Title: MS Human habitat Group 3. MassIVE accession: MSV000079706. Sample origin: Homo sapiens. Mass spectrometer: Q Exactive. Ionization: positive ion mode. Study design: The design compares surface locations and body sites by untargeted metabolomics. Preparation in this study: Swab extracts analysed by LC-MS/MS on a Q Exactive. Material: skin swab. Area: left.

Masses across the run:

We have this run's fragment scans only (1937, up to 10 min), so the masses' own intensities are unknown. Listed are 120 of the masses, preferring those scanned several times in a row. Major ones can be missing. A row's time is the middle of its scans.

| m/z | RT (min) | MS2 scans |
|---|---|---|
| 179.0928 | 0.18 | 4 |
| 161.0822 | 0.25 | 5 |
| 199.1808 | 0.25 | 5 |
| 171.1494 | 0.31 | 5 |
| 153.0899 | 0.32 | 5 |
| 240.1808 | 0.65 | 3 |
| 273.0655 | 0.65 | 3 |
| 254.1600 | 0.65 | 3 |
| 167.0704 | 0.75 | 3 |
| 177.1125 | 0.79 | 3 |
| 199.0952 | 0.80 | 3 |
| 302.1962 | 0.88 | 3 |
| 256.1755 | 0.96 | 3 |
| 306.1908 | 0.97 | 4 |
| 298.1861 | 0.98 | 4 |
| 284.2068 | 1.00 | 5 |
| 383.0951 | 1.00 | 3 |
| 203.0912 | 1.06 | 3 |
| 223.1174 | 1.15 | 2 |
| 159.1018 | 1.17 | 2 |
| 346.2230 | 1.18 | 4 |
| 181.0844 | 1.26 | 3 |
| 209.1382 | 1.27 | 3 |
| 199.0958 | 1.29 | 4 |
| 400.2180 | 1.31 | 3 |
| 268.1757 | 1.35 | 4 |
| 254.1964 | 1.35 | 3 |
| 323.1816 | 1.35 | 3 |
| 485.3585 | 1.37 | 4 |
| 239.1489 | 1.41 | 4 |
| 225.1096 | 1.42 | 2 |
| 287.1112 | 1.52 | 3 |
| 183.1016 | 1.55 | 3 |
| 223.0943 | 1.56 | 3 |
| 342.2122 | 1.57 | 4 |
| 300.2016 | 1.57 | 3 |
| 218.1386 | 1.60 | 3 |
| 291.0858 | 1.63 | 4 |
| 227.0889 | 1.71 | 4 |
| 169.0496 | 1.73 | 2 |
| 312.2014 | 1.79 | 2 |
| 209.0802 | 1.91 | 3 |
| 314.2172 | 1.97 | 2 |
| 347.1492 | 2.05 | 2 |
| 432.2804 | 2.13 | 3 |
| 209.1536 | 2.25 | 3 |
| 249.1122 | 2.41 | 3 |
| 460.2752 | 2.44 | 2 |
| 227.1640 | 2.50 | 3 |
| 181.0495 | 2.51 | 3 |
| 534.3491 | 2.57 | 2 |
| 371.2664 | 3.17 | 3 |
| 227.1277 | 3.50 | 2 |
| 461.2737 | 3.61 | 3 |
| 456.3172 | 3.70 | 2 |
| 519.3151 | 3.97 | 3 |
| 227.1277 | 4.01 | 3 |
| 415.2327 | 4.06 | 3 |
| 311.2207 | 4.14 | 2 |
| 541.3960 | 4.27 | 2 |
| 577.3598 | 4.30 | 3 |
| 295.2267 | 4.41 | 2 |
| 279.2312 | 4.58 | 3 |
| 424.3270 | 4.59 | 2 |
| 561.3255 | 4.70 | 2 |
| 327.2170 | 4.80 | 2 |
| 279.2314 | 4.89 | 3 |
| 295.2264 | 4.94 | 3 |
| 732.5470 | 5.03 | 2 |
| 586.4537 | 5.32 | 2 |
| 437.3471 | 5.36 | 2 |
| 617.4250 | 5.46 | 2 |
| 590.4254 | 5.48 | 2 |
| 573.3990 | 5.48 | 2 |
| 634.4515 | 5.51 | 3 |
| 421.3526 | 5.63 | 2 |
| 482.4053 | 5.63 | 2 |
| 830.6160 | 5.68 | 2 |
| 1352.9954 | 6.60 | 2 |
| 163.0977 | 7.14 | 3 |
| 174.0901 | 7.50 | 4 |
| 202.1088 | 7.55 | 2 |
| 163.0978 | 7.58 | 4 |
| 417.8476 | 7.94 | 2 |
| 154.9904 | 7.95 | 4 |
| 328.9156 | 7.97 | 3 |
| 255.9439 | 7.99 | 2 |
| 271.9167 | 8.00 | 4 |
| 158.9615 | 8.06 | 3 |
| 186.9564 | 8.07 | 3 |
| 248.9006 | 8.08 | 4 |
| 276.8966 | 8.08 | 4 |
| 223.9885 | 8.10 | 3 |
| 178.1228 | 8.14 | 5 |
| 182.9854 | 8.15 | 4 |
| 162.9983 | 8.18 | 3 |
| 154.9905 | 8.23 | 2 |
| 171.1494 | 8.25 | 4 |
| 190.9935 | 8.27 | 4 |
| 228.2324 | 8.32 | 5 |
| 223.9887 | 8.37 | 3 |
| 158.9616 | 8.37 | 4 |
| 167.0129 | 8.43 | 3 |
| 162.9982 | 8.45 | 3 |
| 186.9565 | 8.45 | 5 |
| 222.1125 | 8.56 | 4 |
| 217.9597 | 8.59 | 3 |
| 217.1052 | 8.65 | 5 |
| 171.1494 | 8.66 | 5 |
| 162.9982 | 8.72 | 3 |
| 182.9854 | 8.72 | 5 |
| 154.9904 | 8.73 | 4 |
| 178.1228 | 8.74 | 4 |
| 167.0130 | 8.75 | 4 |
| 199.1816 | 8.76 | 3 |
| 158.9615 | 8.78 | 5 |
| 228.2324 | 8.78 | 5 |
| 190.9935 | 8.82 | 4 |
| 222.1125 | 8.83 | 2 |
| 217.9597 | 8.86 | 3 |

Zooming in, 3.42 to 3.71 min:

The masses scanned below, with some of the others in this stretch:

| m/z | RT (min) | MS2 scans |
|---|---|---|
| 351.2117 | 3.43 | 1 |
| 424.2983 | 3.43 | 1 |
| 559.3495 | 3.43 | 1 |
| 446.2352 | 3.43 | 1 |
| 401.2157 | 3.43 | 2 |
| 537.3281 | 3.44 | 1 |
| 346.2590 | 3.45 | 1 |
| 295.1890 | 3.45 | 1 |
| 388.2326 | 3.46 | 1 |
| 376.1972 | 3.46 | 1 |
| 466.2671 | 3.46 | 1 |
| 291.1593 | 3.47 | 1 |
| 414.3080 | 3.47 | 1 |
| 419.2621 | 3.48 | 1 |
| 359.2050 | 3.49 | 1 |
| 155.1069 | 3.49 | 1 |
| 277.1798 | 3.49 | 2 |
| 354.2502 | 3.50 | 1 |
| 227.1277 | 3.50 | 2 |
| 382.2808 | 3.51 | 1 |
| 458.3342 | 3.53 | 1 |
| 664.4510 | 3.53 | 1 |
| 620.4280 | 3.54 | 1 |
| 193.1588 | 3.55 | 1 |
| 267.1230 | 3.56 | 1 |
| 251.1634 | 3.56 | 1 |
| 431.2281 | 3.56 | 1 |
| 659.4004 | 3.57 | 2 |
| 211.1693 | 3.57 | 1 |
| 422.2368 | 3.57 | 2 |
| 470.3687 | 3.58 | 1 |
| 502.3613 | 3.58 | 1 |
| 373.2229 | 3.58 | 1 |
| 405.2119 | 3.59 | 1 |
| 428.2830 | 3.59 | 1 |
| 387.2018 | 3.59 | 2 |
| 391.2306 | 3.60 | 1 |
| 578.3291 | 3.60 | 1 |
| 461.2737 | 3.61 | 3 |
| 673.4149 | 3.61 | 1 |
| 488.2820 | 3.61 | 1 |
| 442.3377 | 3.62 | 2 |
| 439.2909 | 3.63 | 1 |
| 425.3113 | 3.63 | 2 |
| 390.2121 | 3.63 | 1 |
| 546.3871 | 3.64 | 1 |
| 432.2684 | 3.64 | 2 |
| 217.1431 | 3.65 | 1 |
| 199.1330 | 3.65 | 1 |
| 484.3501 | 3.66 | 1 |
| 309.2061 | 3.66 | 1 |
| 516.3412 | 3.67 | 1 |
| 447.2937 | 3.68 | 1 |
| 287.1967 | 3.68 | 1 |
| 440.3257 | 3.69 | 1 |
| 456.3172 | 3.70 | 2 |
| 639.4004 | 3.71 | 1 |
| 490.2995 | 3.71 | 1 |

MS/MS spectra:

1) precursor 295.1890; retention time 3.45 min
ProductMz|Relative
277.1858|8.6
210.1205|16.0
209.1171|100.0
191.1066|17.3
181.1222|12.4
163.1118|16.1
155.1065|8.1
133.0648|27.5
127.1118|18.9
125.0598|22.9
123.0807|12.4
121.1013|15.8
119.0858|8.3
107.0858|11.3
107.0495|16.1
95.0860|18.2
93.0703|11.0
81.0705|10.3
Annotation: C17H27O4+; most likely C17H26O4 as [M+H]+. No structure assigned. (p = 0.89).
Peak assignments: 81.0705 C6H9+; 93.0703 C7H9+; 95.0860 C7H11+; 107.0495 C7H7O+; 107.0858 C8H11+; 119.0858 C9H11+; 121.1013 C9H13+; 123.0807 C8H11O+; 125.0598 C7H9O2+; 127.1118 C8H15O+; 133.0648 C9H9O+; 155.1065 C9H15O2+; 163.1118 C11H15O+; 181.1222 C11H17O2+; 191.1066 C12H15O2+; 209.1171 C12H17O3+ loss of C5H10O

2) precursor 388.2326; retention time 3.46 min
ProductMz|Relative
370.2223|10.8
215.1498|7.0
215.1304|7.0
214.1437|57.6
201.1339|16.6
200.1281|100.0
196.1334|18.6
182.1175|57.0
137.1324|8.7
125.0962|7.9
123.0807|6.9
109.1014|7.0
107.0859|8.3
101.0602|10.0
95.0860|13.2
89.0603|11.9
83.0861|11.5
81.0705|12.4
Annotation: Tentative composition C19H34NO7+. The call may need more than this one scan. (p = 0.53).
Peak assignments: 81.0705 C6H9+; 83.0861 C6H11+; 89.0603 C4H9O2+; 95.0860 C7H11+; 101.0602 C5H9O2+; 107.0859 C8H11+; 109.1014 C8H13+; 123.0807 C8H11O+; 125.0962 C8H13O+; 137.1324 C10H17+; 182.1175 C10H16NO2+; 196.1334 C11H18NO2+; 200.1281 C10H18NO3+; 214.1437 C11H20NO3+; 370.2223 C19H32NO6+ loss of H2O

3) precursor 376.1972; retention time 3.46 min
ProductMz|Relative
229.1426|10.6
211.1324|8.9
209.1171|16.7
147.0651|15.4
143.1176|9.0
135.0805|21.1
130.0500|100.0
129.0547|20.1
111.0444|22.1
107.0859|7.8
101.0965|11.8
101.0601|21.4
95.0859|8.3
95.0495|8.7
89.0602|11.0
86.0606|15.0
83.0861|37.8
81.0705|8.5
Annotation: Tentative composition C17H30NO8+. (p = 0.65).
Peak assignments: 81.0705 C6H9+; 83.0861 C6H11+; 86.0606 C4H8NO+; 89.0602 C4H9O2+; 95.0495 C6H7O+; 95.0859 C7H11+; 101.0601 C5H9O2+; 101.0965 C6H13O+; 107.0859 C8H11+; 111.0444 C6H7O2+; 129.0547 C6H9O3+; 130.0500 C5H8NO3+; 135.0805 C9H11O+; 147.0651 C6H11O4+; 209.1171 C12H17O3+; 211.1324 C12H19O3+

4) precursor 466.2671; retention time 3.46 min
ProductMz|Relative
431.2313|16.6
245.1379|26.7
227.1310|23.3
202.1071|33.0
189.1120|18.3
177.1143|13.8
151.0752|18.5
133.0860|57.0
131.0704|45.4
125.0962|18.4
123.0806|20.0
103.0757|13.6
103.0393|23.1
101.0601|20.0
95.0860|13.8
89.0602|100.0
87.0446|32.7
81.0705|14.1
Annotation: Neutral losses: H2O + NH3 to 431.2313. Small ions: 131.0704 C6H11O3+, 125.0962 C8H13O+, 123.0806 C8H11O+, 103.0757 C5H11O2+, 103.0393 C4H7O3+, 101.0601 C5H9O2+, 95.0860 C7H11+, 89.0602 C4H9O2+, 87.0446 C4H7O2+, 81.0705 C6H9+. Commonly read as 89.0602 (polyethylene glycol unit), though other structures fit.

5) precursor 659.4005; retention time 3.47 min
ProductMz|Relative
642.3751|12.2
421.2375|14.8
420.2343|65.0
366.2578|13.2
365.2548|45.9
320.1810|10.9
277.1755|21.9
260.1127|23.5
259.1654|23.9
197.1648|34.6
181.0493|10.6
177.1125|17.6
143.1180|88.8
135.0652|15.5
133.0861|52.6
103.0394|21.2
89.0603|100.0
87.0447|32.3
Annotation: Ranked ion formulas (unconfirmed): C35H55N4O8+, score 0.21. Neutral losses: NH3 to 642.3751. Small ions: 143.1180 C7H15N2O+, 103.0394 C4H7O3+, 89.0603 C4H9O2+, 87.0447 C4H7O2+. Commonly read as 89.0603 (polyethylene glycol unit), though other structures fit.

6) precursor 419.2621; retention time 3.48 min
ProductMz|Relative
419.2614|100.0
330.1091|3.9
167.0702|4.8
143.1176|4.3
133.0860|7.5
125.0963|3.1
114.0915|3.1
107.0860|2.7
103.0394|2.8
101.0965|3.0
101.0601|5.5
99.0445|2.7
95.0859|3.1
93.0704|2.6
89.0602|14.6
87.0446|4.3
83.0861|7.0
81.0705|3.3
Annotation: C19H40NaO8+; most likely C19H40O8 as [M+Na]+. No structure assigned. (p = 0.89). Likely class: Organooxygen compounds. Another ion of the same compound would help confirm this.
Peak assignments: 81.0705 C6H9+; 83.0861 C6H11+; 87.0446 C4H7O2+; 89.0602 C4H9O2+; 93.0704 C7H9+; 95.0859 C7H11+; 99.0445 C5H7O2+; 101.0601 C5H9O2+; 101.0965 C6H13O+; 103.0394 C4H7O3+; 107.0860 C8H11+; 125.0963 C8H13O+; 167.0702 C9H11O3+; 419.2614 precursor

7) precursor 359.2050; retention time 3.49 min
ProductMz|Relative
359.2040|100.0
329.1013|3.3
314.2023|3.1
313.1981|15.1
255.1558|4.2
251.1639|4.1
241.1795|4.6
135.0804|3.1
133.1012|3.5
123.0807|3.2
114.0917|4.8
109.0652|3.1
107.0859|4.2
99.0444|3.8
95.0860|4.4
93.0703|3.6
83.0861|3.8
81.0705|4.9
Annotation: Small ions: 135.0804 C9H11O+, 123.0807 C8H11O+, 114.0917 C6H12NO+, 109.0652 C7H9O+, 107.0859 C8H11+, 99.0444 C5H7O2+, 95.0860 C7H11+, 93.0703 C7H9+, 83.0861 C6H11+, 81.0705 C6H9+.

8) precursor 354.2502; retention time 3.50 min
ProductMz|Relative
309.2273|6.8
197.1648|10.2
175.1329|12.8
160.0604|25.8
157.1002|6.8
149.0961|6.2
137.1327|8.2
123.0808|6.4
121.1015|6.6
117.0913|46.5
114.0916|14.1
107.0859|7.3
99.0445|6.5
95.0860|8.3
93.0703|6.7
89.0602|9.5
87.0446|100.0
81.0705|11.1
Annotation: Small ions: 149.0961 C10H13O+, 137.1327 C10H17+, 123.0808 C8H11O+, 121.1015 C9H13+, 117.0913 C6H13O2+, 114.0916 C6H12NO+, 107.0859 C8H11+, 99.0445 C5H7O2+, 95.0860 C7H11+, 93.0703 C7H9+, 89.0602 C4H9O2+, 87.0446 C4H7O2+, 81.0705 C6H9+.

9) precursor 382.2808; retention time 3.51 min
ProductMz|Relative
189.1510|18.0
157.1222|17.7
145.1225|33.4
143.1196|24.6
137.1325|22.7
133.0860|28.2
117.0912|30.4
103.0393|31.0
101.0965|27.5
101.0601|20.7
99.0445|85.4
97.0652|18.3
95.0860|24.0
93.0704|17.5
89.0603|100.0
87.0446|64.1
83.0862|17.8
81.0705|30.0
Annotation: Tentative composition C18H40NO7+. This scan alone may not settle the call. (p = 0.73).
Peak assignments: 81.0705 C6H9+; 83.0862 C6H11+; 87.0446 C4H7O2+; 89.0603 C4H9O2+; 93.0704 C7H9+; 95.0860 C7H11+; 97.0652 C6H9O+; 99.0445 C5H7O2+; 101.0601 C5H9O2+; 101.0965 C6H13O+; 103.0393 C4H7O3+; 117.0912 C6H13O2+; 137.1325 C10H17+; 145.1225 C8H17O2+; 157.1222 C9H17O2+; 189.1510 C13H19N+•

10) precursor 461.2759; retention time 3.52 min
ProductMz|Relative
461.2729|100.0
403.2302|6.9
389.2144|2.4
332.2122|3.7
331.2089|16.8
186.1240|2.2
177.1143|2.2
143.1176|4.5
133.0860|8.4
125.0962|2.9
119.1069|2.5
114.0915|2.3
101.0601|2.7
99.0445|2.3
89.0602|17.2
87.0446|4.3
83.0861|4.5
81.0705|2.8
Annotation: Small ions: 125.0962 C8H13O+, 119.1069 C6H15O2+, 114.0915 C6H12NO+, 101.0601 C5H9O2+, 99.0445 C5H7O2+, 89.0602 C4H9O2+, 87.0446 C4H7O2+, 83.0861 C6H11+, 81.0705 C6H9+. Commonly read as 89.0602 (polyethylene glycol unit), though other structures fit.

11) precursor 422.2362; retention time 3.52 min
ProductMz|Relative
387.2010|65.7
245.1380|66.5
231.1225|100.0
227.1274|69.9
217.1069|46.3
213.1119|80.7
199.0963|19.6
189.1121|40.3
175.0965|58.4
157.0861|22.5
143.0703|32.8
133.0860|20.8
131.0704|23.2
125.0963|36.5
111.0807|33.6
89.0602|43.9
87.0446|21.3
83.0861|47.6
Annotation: Tentative composition C19H36NO9+.
Peak assignments: 83.0861 C6H11+; 87.0446 C4H7O2+; 89.0602 C4H9O2+; 111.0807 C7H11O+; 125.0963 C8H13O+; 131.0704 C6H11O3+; 143.0703 C7H11O3+; 157.0861 C8H13O3+; 175.0965 C8H15O4+; 189.1121 C9H17O4+; 199.0963 C10H15O4+; 213.1119 C11H17O4+; 217.1069 C10H17O5+; 227.1274 C12H19O4+; 231.1225 C11H19O5+; 245.1380 C12H21O5+; 387.2010 C19H31O8+ loss of H2O + NH3

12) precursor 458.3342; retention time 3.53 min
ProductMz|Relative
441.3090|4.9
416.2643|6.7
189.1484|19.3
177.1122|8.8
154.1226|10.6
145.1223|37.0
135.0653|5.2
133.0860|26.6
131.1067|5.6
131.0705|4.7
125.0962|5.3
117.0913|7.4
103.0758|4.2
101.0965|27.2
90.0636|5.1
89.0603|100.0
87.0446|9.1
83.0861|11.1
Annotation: Tentative composition C21H48NO9+. (p = 0.68).
Peak assignments: 83.0861 C6H11+; 87.0446 C4H7O2+; 89.0603 C4H9O2+; 101.0965 C6H13O+; 103.0758 C5H11O2+; 117.0913 C6H13O2+; 125.0962 C8H13O+; 131.0705 C6H11O3+; 131.1067 C7H15O2+; 135.0653 C5H11O4+; 145.1223 C8H17O2+; 154.1226 C9H16NO+; 189.1484 C10H21O3+

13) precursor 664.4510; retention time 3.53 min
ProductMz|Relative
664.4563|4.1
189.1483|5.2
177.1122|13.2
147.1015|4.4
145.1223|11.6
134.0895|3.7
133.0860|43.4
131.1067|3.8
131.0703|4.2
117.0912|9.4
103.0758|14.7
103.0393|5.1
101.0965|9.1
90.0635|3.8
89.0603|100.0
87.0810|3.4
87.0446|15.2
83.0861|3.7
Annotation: Tentative composition C30H66NO14+. This scan alone may not settle the call. (p = 0.72).
Peak assignments: 87.0446 C4H7O2+; 89.0603 C4H9O2+; 101.0965 C6H13O+; 103.0393 C4H7O3+; 103.0758 C5H11O2+; 117.0912 C6H13O2+; 131.0703 C6H11O3+; 145.1223 C8H17O2+; 147.1015 C7H15O3+; 189.1483 C10H21O3+; 664.4563 precursor

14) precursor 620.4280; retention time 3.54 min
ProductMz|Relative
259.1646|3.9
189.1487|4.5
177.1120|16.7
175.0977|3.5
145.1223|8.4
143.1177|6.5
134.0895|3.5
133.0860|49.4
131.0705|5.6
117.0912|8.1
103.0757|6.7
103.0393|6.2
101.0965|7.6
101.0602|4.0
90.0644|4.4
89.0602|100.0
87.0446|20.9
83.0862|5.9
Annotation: Small ions: 145.1223 C8H17O2+, 131.0705 C6H11O3+, 117.0912 C6H13O2+, 103.0757 C5H11O2+, 103.0393 C4H7O3+, 101.0965 C6H13O+, 89.0602 C4H9O2+, 87.0446 C4H7O2+, 83.0862 C6H11+. Commonly read as 89.0602 (polyethylene glycol unit), though other structures fit.

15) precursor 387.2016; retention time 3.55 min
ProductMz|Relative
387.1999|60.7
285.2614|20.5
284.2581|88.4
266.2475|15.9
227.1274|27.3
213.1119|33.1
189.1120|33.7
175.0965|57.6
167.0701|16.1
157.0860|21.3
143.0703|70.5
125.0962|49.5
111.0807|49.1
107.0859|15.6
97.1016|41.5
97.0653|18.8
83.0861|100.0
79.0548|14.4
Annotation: Tentative composition C19H31O8+. This scan alone may not settle the call. (p = 0.79).
Peak assignments: 79.0548 C6H7+; 83.0861 C6H11+; 97.0653 C6H9O+; 97.1016 C7H13+; 107.0859 C8H11+; 111.0807 C7H11O+; 125.0962 C8H13O+; 143.0703 C7H11O3+; 157.0860 C8H13O3+; 167.0701 C9H11O3+; 175.0965 C8H15O4+; 189.1120 C9H17O4+; 213.1119 C11H17O4+; 227.1274 C12H19O4+; 387.1999 precursor

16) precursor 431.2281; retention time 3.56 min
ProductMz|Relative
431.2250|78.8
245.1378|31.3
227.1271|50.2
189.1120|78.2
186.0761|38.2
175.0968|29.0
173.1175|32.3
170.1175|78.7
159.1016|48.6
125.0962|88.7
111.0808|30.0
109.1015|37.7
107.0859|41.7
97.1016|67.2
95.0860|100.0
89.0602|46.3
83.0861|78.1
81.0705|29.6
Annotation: Small ions: 173.1175 C9H17O3+, 159.1016 C8H15O3+, 125.0962 C8H13O+, 111.0808 C7H11O+, 109.1015 C8H13+, 107.0859 C8H11+, 97.1016 C7H13+, 95.0860 C7H11+, 89.0602 C4H9O2+, 83.0861 C6H11+, 81.0705 C6H9+. Commonly read as 89.0602 (polyethylene glycol unit), though other structures fit.

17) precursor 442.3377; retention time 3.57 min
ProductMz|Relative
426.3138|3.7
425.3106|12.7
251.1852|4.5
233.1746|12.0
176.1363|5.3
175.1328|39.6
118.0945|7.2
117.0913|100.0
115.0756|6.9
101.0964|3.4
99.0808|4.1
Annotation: Likely PPG (7), CC(O)COC(C)COC(C)COC(C)COC(C)COC(C)COC(C)CO (C21H44O8, [M+NH4]+). (p = 0.76). Likely class: Organooxygen compounds.
Structure candidates for C21H44O8 [M+NH4]+, most likely first: 0.76 PPG (7), CC(O)COC(C)COC(C)COC(C)COC(C)COC(C)COC(C)CO; 0.04 CC(O)COCC(C)OCC(C)OCC(C)OCC(C)OCC(C)OCC(C)O; 0.20 none of these
Peak assignments: 99.0808 C6H11O+; 115.0756 C6H11O2+; 117.0913 C6H13O2+; 175.1328 C9H19O3+; 233.1746 C12H25O4+; 251.1852 C12H27O5+; 425.3106 C21H45O8+ loss of NH3

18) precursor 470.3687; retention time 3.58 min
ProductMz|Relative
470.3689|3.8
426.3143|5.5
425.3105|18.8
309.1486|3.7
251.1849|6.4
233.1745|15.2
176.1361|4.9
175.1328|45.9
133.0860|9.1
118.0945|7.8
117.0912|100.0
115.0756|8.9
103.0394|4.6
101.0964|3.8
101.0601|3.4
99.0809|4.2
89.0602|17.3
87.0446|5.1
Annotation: C23H52NO8+; most likely C23H48O8 as [M+NH4]+. No structure assigned. (p = 0.78).
Structure candidates for C23H48O8 [M+NH4]+, most likely first: 0.37 CCOCC(C)OCC(C)OCC(C)OCC(C)OCC(C)OCC(C)OCC(C)O; 0.09 CCOC(C)COC(C)COC(C)COC(C)COC(C)COC(C)COC(C)CO; 0.54 none of these
Peak assignments: 87.0446 C4H7O2+; 89.0602 C4H9O2+; 99.0809 C6H11O+; 103.0394 C4H7O3+; 115.0756 C6H11O2+; 117.0912 C6H13O2+; 175.1328 C9H19O3+; 233.1745 C12H25O4+; 251.1849 C12H27O5+; 425.3105 C21H45O8+ loss of C2H7N; 470.3689 precursor

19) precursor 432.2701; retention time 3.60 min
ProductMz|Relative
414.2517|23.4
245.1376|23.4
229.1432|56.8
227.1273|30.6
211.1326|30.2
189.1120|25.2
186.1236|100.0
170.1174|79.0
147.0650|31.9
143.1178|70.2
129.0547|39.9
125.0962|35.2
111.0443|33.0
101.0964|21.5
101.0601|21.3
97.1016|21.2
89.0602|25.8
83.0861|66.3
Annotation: Ranked ion formulas (unconfirmed): C20H38N3O7+, score 0.37. Small ions: 129.0547 C6H9O3+, 125.0962 C8H13O+, 111.0443 C6H7O2+, 101.0964 C6H13O+, 101.0601 C5H9O2+, 97.1016 C7H13+, 89.0602 C4H9O2+, 83.0861 C6H11+. Commonly read as 89.0602 (polyethylene glycol unit), though other structures fit.

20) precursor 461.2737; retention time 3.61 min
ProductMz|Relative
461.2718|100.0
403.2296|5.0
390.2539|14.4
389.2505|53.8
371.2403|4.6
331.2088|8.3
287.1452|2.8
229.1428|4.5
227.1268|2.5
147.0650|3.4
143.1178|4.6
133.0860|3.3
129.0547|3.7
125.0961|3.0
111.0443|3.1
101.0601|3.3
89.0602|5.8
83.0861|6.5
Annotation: C21H42NaO9+; most likely C21H42O9 as [M+Na]+. No structure assigned. This scan alone may not settle the call. (p = 0.78).
Structure candidates for C21H42O9 [M+Na]+, most likely first: 0.28 CCCCCCOCCOCCOCCOCCOCCOCCOCCC(=O)O; 0.12 CC(O)COC(C)COC(C)COC(C)COC(C)COC(C)COCCC(=O)O; 0.60 none of these
Peak assignments: 83.0861 C6H11+; 89.0602 C4H9O2+; 101.0601 C5H9O2+; 111.0443 C6H7O2+; 125.0961 C8H13O+; 129.0547 C6H9O3+; 147.0650 C6H11O4+; 227.1268 C10H20NaO4+; 331.2088 C15H32NaO6+; 371.2403 C18H36NaO6+ loss of C3H6O3; 389.2505 C18H38NaO7+ loss of C3H4O2; 403.2296 C18H36NaO8+ loss of C3H6O; 461.2718 precursor

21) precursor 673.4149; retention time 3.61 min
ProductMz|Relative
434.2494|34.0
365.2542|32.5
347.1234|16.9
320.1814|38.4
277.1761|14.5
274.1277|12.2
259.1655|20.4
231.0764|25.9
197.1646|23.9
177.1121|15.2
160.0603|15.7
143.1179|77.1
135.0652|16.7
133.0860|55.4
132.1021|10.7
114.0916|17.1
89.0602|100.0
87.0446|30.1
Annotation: Small ions: 143.1179 C7H15N2O+, 132.1021 C6H14NO2+, 114.0916 C6H12NO+, 89.0602 C4H9O2+, 87.0446 C4H7O2+. Commonly read as 89.0602 (polyethylene glycol unit), though other structures fit.

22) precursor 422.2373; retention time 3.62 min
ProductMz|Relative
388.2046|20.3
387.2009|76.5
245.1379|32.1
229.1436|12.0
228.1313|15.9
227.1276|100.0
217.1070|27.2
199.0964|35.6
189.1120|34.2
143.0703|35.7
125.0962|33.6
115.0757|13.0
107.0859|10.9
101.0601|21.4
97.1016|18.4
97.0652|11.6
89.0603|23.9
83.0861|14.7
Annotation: Tentative composition C19H36NO9+.
Peak assignments: 83.0861 C6H11+; 89.0603 C4H9O2+; 97.0652 C6H9O+; 97.1016 C7H13+; 101.0601 C5H9O2+; 107.0859 C8H11+; 115.0757 C6H11O2+; 125.0962 C8H13O+; 143.0703 C7H11O3+; 189.1120 C9H17O4+; 199.0964 C10H15O4+; 217.1070 C10H17O5+; 227.1276 C12H19O4+; 229.1436 C12H21O4+; 245.1379 C12H21O5+; 387.2009 C19H31O8+ loss of H2O + NH3

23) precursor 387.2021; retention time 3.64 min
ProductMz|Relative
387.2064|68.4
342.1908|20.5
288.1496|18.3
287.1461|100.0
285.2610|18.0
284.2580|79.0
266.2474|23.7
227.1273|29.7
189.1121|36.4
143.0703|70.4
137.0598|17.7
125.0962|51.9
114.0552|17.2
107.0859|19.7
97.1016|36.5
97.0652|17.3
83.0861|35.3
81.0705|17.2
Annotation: Small ions: 143.0703 C7H11O3+, 125.0962 C8H13O+, 114.0552 C5H8NO2+, 107.0859 C8H11+, 97.1016 C7H13+, 97.0652 C6H9O+, 83.0861 C6H11+, 81.0705 C6H9+.

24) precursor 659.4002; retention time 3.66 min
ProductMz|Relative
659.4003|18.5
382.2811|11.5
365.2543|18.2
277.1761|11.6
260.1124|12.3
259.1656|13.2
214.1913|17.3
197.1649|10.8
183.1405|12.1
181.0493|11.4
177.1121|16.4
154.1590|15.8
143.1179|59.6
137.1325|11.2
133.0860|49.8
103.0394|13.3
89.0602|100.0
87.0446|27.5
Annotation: Small ions: 154.1590 C10H20N+, 143.1179 C7H15N2O+, 137.1325 C10H17+, 103.0394 C4H7O3+, 89.0602 C4H9O2+, 87.0446 C4H7O2+. Commonly read as 89.0602 (polyethylene glycol unit), though other structures fit.

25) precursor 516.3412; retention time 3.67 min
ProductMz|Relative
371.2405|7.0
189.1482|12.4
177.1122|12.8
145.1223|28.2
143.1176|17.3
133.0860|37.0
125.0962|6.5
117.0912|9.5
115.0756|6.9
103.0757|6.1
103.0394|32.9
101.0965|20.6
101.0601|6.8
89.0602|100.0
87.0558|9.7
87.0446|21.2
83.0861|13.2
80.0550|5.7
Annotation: Small ions: 145.1223 C8H17O2+, 125.0962 C8H13O+, 117.0912 C6H13O2+, 115.0756 C6H11O2+, 103.0757 C5H11O2+, 103.0394 C4H7O3+, 101.0965 C6H13O+, 101.0601 C5H9O2+, 89.0602 C4H9O2+, 87.0558 C3H7N2O+, 87.0446 C4H7O2+, 83.0861 C6H11+. Commonly read as 89.0602 (polyethylene glycol unit), though other structures fit.

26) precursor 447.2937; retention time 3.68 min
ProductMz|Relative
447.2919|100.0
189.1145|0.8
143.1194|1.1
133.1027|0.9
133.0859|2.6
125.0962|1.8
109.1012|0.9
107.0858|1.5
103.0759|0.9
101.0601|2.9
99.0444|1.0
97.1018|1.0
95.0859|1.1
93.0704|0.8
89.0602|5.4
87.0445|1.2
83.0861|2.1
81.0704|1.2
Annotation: Appears at about the same time as scan 17, and the two masses fit one molecule, C21H44O8, as [M+NH4]+ there and [M+Na]+ here. Likely PPG (7), CC(O)COC(C)COC(C)COC(C)COC(C)COC(C)COC(C)CO or a close isomer (C21H44O8, [M+Na]+). (p = 0.74). Likely class: Organooxygen compounds. Another ion of the same compound would help confirm this.
Peak assignments: 81.0704 C6H9+; 83.0861 C6H11+; 87.0445 C4H7O2+; 89.0602 C4H9O2+; 93.0704 C7H9+; 95.0859 C7H11+; 97.1018 C7H13+; 99.0444 C5H7O2+; 101.0601 C5H9O2+; 103.0759 C5H11O2+; 107.0858 C8H11+; 109.1012 C8H13+; 125.0962 C8H13O+; 447.2919 precursor

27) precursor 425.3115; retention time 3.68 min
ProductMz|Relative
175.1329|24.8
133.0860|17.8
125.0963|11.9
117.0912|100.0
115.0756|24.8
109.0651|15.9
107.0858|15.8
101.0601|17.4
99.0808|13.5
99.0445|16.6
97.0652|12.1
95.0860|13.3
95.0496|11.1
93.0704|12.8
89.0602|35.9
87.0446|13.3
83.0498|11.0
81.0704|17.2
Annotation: Comes out with scan 17, and the two masses fit one molecule, C21H44O8, as [M+NH4]+ there and [M+H]+ here. Likely PPG (7), CC(O)COC(C)COC(C)COC(C)COC(C)COC(C)COC(C)CO or a close isomer (C21H44O8, [M+H]+). (p = 0.76). Likely class: Organooxygen compounds.
Structure candidates for C21H44O8 [M+H]+, most likely first: 0.33 PPG (7), CC(O)COC(C)COC(C)COC(C)COC(C)COC(C)COC(C)CO; 0.05 OCCCOCCCOCCCOCCCOCCCOCCCOCCCO; 0.04 CC(O)COCC(C)OCC(C)OCC(C)OCC(C)OCC(C)OCC(C)O; 0.58 none of these
Peak assignments: 81.0704 C6H9+; 83.0498 C5H7O+; 87.0446 C4H7O2+; 89.0602 C4H9O2+; 93.0704 C7H9+; 95.0496 C6H7O+; 95.0860 C7H11+; 97.0652 C6H9O+; 99.0445 C5H7O2+; 99.0808 C6H11O+; 101.0601 C5H9O2+; 107.0858 C8H11+; 109.0651 C7H9O+; 115.0756 C6H11O2+; 117.0912 C6H13O2+; 125.0963 C8H13O+; 175.1329 C9H19O3+

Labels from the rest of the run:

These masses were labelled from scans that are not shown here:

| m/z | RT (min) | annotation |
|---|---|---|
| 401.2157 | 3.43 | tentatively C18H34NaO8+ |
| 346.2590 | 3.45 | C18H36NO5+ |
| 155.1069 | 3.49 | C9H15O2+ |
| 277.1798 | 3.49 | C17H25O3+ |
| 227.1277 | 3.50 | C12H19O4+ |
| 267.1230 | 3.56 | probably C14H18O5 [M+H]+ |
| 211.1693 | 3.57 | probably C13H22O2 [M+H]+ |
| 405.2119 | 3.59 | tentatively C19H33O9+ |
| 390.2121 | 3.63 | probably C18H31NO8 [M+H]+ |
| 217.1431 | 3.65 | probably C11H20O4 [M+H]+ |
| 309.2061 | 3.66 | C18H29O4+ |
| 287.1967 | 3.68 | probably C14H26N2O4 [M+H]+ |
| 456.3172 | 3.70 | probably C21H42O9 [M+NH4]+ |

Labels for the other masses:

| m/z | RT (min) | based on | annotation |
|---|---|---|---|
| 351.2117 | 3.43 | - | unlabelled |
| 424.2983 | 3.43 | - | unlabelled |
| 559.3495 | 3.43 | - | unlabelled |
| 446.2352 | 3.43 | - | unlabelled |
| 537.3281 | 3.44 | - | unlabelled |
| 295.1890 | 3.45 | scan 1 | probably C17H26O4 [M+H]+ |
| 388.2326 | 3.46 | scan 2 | tentatively C19H34NO7+ |
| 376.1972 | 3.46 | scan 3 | tentatively C17H30NO8+ |
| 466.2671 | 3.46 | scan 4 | unlabelled |
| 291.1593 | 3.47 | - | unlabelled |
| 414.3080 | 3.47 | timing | probably [M+NH4]+ of the molecule that gives 419.2621 (C19H40O8) |
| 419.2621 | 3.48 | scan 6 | probably C19H40O8 [M+Na]+ |
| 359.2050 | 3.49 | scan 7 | unlabelled |
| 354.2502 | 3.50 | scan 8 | unlabelled |
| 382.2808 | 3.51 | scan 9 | tentatively C18H40NO7+ |
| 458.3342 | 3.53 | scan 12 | tentatively C21H48NO9+, in a PEG-type series, so probably a contaminant |
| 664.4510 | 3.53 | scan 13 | tentatively C30H66NO14+ |
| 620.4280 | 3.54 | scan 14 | unlabelled |
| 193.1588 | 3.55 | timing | probably [M+H-H2O]+ of the molecule that gives 211.1693 (C13H22O2) |
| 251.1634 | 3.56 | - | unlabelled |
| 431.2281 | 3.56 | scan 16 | unlabelled |
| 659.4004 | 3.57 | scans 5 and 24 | unlabelled |
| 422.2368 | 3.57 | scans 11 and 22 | tentatively C19H36NO9+ |
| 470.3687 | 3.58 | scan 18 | probably C23H48O8 [M+NH4]+ |
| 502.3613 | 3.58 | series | likely a PEG-type polymer or detergent, one of a series 44.026 Da apart in neutral mass |
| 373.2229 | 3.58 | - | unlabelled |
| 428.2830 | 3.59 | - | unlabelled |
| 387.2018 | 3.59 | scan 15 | tentatively C19H31O8+ |
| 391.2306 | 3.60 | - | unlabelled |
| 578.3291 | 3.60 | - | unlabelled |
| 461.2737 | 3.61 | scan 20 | probably C21H42O9 [M+Na]+ |
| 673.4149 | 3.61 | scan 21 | unlabelled |
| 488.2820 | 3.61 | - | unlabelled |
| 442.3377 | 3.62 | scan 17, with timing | probably [M+NH4]+ of the molecule that gives 425.3113 (likely PPG (7) or an isomer), usually a lab contaminant |
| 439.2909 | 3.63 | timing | probably [M+H]+ of the molecule that gives 461.2737 (C21H42O9) |
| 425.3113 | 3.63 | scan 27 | likely PPG (7) or an isomer, C21H44O8 [M+H]+, usually a lab contaminant |
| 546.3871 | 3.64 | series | likely a PEG-type polymer or detergent, one of a series 44.026 Da apart in neutral mass |
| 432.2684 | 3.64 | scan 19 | unlabelled |
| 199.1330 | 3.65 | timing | probably [M+H-H2O]+ of the molecule that gives 217.1431 (C11H20O4) |
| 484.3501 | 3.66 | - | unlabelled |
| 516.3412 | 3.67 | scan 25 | unlabelled |
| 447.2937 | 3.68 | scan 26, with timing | probably [M+Na]+ of the molecule that gives 425.3113 (likely PPG (7) or an isomer), usually a lab contaminant |
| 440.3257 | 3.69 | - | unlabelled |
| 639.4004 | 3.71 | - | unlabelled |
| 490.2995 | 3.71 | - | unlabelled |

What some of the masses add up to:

- At 3.48 min, 2 masses probably come from one molecule, C19H40O8: 419.2621 [M+Na]+ and 414.3080 [M+NH4]+.
- At 3.57 min, 2 masses probably come from one molecule, C13H22O2: 211.1693 [M+H]+ and 193.1588 [M+H-H2O]+.
- At 3.61 min, 2 masses probably come from one molecule, C21H42O9: 461.2737 [M+Na]+ and 439.2909 [M+H]+.
- At 3.63 min, 3 masses probably come from one molecule, likely PPG (7) or an isomer (C21H44O8), usually a lab contaminant: 425.3113 [M+H]+, 447.2937 [M+Na]+ and 442.3377 [M+NH4]+.
- At 3.65 min, 2 masses probably come from one molecule, C11H20O4: 217.1431 [M+H]+ and 199.1330 [M+H-H2O]+.